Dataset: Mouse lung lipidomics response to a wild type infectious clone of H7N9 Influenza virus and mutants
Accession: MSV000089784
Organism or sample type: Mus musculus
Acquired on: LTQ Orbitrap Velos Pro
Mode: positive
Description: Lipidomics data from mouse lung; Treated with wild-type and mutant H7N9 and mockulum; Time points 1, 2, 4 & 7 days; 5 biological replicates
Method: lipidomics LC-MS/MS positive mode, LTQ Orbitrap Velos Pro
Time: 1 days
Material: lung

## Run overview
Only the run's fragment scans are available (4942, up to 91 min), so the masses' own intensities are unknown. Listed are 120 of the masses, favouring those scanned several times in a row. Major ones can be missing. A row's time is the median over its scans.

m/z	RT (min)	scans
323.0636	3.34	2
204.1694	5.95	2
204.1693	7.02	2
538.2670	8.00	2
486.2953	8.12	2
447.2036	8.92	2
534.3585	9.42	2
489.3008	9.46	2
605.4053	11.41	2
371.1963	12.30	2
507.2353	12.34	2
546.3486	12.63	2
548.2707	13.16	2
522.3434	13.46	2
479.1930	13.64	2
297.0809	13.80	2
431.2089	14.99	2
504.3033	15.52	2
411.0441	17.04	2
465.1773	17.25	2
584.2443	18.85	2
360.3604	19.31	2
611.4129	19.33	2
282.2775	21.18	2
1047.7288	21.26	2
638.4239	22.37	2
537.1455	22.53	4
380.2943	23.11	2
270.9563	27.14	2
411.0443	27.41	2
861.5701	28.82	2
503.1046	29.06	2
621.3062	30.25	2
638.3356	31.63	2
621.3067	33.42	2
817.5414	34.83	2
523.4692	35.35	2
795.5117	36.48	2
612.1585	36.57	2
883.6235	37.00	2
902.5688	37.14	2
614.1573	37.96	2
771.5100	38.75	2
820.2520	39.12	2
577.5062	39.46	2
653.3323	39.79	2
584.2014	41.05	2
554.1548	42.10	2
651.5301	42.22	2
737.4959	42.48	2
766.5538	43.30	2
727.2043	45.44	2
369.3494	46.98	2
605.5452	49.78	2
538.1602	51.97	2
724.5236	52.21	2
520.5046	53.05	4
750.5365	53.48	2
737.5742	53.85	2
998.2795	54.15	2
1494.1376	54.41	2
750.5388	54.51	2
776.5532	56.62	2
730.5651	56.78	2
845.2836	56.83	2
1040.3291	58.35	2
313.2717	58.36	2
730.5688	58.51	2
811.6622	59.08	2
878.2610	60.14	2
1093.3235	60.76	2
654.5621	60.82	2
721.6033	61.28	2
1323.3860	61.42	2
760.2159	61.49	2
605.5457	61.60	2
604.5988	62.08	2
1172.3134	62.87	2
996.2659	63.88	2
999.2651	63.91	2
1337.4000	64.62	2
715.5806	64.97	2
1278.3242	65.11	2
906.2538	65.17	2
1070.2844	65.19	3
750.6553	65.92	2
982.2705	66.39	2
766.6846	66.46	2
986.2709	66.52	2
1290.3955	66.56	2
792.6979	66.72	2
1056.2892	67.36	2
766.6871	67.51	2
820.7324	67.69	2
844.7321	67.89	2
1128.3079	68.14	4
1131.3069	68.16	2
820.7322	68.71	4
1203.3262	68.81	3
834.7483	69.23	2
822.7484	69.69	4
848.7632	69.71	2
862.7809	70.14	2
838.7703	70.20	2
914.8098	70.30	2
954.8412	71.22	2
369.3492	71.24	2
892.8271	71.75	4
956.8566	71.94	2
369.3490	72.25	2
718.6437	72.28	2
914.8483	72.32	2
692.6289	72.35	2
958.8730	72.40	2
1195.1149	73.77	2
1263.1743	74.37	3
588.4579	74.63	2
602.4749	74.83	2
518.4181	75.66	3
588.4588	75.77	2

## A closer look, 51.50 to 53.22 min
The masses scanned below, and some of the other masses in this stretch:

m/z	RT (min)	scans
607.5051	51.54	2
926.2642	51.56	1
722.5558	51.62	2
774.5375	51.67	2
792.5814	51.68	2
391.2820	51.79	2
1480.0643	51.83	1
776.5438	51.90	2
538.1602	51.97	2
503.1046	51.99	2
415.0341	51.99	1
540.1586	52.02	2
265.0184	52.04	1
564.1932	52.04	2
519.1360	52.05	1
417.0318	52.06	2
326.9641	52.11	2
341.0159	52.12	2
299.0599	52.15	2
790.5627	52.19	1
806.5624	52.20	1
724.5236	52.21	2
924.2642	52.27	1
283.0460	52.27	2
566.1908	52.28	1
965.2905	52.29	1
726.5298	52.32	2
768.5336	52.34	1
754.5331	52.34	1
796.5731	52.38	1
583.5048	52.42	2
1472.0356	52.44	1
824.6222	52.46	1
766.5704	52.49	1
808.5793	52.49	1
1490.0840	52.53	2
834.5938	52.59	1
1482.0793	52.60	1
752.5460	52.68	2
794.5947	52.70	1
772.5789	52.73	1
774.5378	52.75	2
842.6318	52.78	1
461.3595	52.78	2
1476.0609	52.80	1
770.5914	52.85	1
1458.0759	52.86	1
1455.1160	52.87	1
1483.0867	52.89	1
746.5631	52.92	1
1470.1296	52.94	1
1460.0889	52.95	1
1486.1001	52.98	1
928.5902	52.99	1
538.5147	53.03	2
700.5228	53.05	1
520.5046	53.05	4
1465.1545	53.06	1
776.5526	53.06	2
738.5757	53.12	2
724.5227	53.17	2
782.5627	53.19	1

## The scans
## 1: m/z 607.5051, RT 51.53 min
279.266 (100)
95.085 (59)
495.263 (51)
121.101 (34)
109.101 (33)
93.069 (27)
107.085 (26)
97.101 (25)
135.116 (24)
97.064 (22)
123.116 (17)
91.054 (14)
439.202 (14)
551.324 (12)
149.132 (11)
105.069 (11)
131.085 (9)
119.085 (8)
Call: Best ion formula, uncertain: C41H67O3+.
Annotated peaks: 91.054 C7H7+; 93.069 C7H9+; 95.085 C7H11+; 97.064 C6H9O+; 97.101 C7H13+; 105.069 C8H9+; 107.085 C8H11+; 109.101 C8H13+; 119.085 C9H11+; 121.101 C9H13+; 123.116 C9H15+; 131.085 C10H11+; 135.116 C10H15+; 149.132 C11H17+; 279.266 C19H35O+

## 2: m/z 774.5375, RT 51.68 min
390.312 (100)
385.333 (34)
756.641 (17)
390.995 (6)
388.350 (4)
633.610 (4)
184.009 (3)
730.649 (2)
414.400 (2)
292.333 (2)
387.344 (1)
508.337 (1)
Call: Composition C45H77NO7P+; not identified further. Likely class: Glycerophospholipids. This scan alone may not settle the call.
Annotated peaks: 385.333 C26H43NO+•; 390.312 C21H45NO3P+

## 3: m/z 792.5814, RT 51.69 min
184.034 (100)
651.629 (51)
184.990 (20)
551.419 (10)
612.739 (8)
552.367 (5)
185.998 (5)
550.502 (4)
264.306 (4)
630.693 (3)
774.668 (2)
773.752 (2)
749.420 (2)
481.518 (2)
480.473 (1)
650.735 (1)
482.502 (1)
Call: Composition C46H83NO7P+; not identified further. This scan alone may not settle the call.

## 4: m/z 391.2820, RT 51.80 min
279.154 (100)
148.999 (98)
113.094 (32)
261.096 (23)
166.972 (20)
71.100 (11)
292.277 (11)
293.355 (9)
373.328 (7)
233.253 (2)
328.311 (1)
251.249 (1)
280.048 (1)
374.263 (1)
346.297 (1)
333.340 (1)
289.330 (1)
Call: Best ion formula, uncertain: C24H39O4+. This scan alone may not settle the call. Some main peaks are unassigned, so the spectrum may be mixed.

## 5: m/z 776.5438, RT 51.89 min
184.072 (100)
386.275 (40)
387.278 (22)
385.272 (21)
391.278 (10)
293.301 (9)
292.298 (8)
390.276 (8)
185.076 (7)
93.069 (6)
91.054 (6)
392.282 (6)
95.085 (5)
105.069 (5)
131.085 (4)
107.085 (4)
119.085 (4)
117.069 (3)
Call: By mass alone: 105.069 C8H9+, 95.085 C7H11+, 93.069 C7H9+, 91.054 C7H7+.

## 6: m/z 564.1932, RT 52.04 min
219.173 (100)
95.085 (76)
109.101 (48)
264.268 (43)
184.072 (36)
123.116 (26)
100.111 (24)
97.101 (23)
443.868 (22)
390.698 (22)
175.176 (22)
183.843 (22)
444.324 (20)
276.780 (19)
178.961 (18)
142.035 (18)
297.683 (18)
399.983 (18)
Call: By mass alone: 123.116 C9H15+, 109.101 C8H13+, 97.101 C7H13+, 95.085 C7H11+.

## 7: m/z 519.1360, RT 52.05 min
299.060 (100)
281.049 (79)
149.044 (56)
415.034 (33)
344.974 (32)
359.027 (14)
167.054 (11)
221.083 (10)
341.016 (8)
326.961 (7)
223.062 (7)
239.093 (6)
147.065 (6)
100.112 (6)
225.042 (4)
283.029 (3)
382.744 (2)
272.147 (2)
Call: By mass alone: 147.065 C6H11O4+, 100.112 C6H14N+.

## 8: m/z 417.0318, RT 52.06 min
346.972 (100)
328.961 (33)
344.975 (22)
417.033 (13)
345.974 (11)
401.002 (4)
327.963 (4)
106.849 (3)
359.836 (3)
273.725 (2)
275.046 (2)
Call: Likely inorganic or metal-containing ion.

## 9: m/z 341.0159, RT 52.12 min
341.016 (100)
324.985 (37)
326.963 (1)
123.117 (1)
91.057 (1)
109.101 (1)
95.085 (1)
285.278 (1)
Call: Tentative formulas, best first: C14H14ClN2O2S2+ 0.44.

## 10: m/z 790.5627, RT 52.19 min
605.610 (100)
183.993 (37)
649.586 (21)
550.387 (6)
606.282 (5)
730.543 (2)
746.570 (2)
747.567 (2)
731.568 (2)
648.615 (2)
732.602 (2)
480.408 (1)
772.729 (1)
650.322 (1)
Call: Best ion formula, uncertain: C44H82NNaO7P+. Another ion of the same compound would help confirm this.

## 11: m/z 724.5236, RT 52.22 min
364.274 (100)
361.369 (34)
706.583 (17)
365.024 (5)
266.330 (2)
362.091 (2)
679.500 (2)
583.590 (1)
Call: Composition C41H75NO7P+; not identified further. This scan alone may not settle the call.

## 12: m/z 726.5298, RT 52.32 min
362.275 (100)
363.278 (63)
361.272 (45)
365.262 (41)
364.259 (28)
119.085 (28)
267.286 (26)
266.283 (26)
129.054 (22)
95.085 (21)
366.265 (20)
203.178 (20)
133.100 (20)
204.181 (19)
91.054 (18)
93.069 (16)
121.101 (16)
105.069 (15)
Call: Best ion formula, uncertain: C41H75NO7P+. The selected precursor is its M+2 isotope peak.

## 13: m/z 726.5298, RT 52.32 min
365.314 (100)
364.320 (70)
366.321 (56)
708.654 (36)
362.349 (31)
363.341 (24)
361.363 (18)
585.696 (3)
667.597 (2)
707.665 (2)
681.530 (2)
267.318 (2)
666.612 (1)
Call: Best ion formula, uncertain: C41H75NO7P+. The selected precursor is its M+2 isotope peak.

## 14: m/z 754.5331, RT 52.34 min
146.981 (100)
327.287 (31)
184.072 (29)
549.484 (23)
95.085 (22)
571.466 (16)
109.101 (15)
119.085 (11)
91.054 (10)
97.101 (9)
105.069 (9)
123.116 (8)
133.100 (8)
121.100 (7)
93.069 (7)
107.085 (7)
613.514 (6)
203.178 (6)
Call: Composition C42H77NO8P+; not identified further. Likely class: Glycerophospholipids.
Annotated peaks: 91.054 C7H7+; 93.069 C7H9+; 95.085 C7H11+; 97.101 C7H13+; 105.069 C8H9+; 107.085 C8H11+; 109.101 C8H13+; 119.085 C9H11+; 121.100 C9H13+; 123.116 C9H15+; 133.100 C10H13+; 184.072 C5H15NO4P+; 203.178 C15H23+; 327.287 C20H39O3+; 549.484 C35H65O4+; 613.514 C40H69O4+ loss of C2H8NO4P

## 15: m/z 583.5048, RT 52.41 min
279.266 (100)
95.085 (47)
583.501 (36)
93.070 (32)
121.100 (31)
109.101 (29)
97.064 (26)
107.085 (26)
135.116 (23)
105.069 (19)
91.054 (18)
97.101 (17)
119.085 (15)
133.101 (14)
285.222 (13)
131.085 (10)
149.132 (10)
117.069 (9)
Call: Best ion formula, uncertain: C39H67O3+.
Annotated peaks: 91.054 C7H7+; 93.070 C7H9+; 95.085 C7H11+; 97.064 C6H9O+; 97.101 C7H13+; 105.069 C8H9+; 107.085 C8H11+; 109.101 C8H13+; 117.069 C9H9+; 119.085 C9H11+; 121.100 C9H13+; 131.085 C10H11+; 133.101 C10H13+; 135.116 C10H15+; 149.132 C11H17+; 279.266 C19H35O+; 583.501 C39H67O3+ precursor

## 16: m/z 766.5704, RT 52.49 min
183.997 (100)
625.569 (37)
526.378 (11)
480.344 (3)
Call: Best ion formula, uncertain: C44H81NO7P+. This scan alone may not settle the call. Some main peaks are unassigned, so the spectrum may be mixed.

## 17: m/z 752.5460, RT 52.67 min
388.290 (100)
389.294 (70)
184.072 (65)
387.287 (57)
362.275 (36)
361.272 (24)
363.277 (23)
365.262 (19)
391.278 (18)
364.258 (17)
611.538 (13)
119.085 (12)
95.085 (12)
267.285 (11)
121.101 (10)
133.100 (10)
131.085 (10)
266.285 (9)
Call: By mass alone: 133.100 C10H13+, 131.085 C10H11+, 121.101 C9H13+, 119.085 C9H11+, 95.085 C7H11+.

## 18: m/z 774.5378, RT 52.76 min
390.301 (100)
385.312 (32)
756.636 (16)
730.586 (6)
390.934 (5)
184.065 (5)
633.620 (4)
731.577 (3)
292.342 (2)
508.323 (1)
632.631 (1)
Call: Composition C45H77NO7P+; not identified further. This scan alone may not settle the call.

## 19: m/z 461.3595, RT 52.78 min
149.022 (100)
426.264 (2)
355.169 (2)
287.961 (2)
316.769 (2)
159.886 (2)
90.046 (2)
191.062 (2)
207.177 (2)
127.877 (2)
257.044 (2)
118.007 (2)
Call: Best ion formula, uncertain: C29H49O4+.
Annotated peaks: 149.022 C8H5O3+
Possible structures for C29H48O4 [M+H]+ (probability): 1-O-decyl 2-O-undecyl benzene-1,2-dicarboxylate, CCCCCCCCCCCOC(=O)c1ccccc1C(=O)OCCCCCCCCCC: 0.13; 1-O-decyl 2-O-(9-methyldecyl) benzene-1,2-dicarboxylate, CCCCCCCCCCOC(=O)c1ccccc1C(=O)OCCCCCCCCC(C)C: 0.06; 1-O-hexadecyl 2-O-(3-methylbutyl) benzene-1,2-dicarboxylate, CCCCCCCCCCCCCCCCOC(=O)c1ccccc1C(=O)OCCC(C)C: 0.04; CCCCCCCCCCCCCCOC(=O)c1ccccc1C(=O)OC(C)CCC(C)C: 0.04; 2-O-(8-methylnonyl) 1-O-undecyl benzene-1,2-dicarboxylate, CCCCCCCCCCCOC(=O)c1ccccc1C(=O)OCCCCCCCC(C)C: 0.04; something else: 0.69

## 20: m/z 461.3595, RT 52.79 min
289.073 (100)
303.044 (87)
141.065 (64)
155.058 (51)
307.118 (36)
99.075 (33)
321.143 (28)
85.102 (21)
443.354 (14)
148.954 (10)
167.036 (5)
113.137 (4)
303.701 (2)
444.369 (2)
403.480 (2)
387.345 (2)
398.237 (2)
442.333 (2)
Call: Best ion formula, uncertain: C29H49O4+. This scan alone may not settle the call. Some main peaks are unassigned, so the spectrum may be mixed.

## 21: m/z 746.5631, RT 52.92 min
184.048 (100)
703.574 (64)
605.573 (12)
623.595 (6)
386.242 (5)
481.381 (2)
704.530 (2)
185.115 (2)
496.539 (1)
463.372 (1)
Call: Best ion formula, uncertain: C41H81NO8P+.
Annotated peaks: 386.242 C20H37NO4P+; 623.595 C40H79O4+ loss of CH2NO4P

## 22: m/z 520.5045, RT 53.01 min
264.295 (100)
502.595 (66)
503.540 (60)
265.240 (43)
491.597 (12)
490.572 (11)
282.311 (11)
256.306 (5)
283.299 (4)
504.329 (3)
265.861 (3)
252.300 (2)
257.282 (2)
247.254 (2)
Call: Composition C34H66NO2+; not identified further. This scan alone may not settle the call. Some main peaks are unassigned, so the spectrum may be mixed.

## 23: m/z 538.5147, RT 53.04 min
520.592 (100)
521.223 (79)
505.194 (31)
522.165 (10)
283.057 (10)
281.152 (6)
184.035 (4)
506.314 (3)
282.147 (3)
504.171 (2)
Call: Best ion formula, uncertain: C34H68NO3+. Another ion of the same compound would help confirm this. Some main peaks are unassigned, so the spectrum may be mixed.

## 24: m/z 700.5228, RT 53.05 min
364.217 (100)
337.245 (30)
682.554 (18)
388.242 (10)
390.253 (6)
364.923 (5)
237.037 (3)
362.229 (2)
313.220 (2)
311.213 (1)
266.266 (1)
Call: Composition C39H75NO7P+; not identified further. This scan alone may not settle the call.
Annotated peaks: 388.242 C16H39NO7P+

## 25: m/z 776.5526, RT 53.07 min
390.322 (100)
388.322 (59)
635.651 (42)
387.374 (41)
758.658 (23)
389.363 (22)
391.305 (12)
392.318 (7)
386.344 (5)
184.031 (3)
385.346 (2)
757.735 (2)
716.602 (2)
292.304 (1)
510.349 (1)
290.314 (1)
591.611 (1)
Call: Composition C45H79NO7P+; not identified further. Likely class: Glycerophospholipids. This scan alone may not settle the call.
Annotated peaks: 389.363 C26H47NO+•

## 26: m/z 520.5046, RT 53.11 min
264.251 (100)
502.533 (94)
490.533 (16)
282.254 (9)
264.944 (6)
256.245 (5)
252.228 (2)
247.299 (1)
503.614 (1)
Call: Composition C34H66NO2+; not identified further. This scan alone may not settle the call. Some main peaks are unassigned, so the spectrum may be mixed.

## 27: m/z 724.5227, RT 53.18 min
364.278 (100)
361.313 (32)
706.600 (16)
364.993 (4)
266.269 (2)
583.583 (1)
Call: Composition C41H75NO7P+; not identified further. This scan alone may not settle the call.

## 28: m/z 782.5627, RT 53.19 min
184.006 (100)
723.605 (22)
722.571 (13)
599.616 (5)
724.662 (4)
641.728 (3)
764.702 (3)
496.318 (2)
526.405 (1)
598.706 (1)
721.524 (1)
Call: Best ion formula, uncertain: C44H81NO8P+. This scan alone may not settle the call.

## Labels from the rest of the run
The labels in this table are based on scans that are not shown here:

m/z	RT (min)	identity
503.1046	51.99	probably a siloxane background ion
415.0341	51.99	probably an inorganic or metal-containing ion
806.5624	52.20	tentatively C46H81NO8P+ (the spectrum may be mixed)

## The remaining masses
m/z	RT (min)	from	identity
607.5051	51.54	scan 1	tentatively C41H67O3+
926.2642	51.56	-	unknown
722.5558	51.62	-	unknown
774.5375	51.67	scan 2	probably C45H77NO7P+
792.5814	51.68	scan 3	probably C46H83NO7P+
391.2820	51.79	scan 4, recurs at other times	tentatively C24H39O4+ (the spectrum may be mixed) (perhaps background, or a peak's tail)
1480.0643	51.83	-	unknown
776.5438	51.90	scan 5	unknown
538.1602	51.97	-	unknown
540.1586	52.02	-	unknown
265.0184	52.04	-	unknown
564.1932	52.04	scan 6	unknown
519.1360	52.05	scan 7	unknown
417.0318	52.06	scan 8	probably an inorganic or metal-containing ion
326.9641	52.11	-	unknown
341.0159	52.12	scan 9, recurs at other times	unknown (perhaps background, or a peak's tail)
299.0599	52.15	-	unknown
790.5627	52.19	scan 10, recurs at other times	tentatively C44H82NNaO7P+ (perhaps background, or a peak's tail)
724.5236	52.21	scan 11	probably C41H75NO7P+
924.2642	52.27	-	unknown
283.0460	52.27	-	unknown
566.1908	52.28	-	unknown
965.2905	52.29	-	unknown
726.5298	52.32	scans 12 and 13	perhaps an isotope peak of C41H75NO7P+
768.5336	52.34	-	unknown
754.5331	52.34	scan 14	C42H77NO8P+
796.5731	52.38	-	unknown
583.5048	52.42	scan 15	tentatively C39H67O3+
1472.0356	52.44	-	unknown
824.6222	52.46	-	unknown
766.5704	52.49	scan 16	tentatively C44H81NO7P+ (the spectrum may be mixed)
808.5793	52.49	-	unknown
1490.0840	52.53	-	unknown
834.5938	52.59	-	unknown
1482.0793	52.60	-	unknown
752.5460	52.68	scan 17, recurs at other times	unknown (perhaps background, or a peak's tail)
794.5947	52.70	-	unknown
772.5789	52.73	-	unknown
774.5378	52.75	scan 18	probably C45H77NO7P+
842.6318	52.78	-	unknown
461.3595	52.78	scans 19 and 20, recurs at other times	tentatively C29H49O4+ (perhaps background, or a peak's tail)
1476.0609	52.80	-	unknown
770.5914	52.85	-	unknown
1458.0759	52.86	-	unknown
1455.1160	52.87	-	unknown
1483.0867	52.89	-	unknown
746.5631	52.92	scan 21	tentatively C41H81NO8P+
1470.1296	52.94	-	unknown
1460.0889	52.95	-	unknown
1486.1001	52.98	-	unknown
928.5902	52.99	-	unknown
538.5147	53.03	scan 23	tentatively C34H68NO3+ (the spectrum may be mixed)
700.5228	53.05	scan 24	probably C39H75NO7P+
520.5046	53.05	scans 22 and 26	probably C34H66NO2+ (the spectrum may be mixed)
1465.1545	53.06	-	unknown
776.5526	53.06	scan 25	probably C45H79NO7P+
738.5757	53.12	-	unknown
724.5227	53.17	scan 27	probably C41H75NO7P+
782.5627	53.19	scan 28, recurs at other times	tentatively C44H81NO8P+ (perhaps background, or a peak's tail)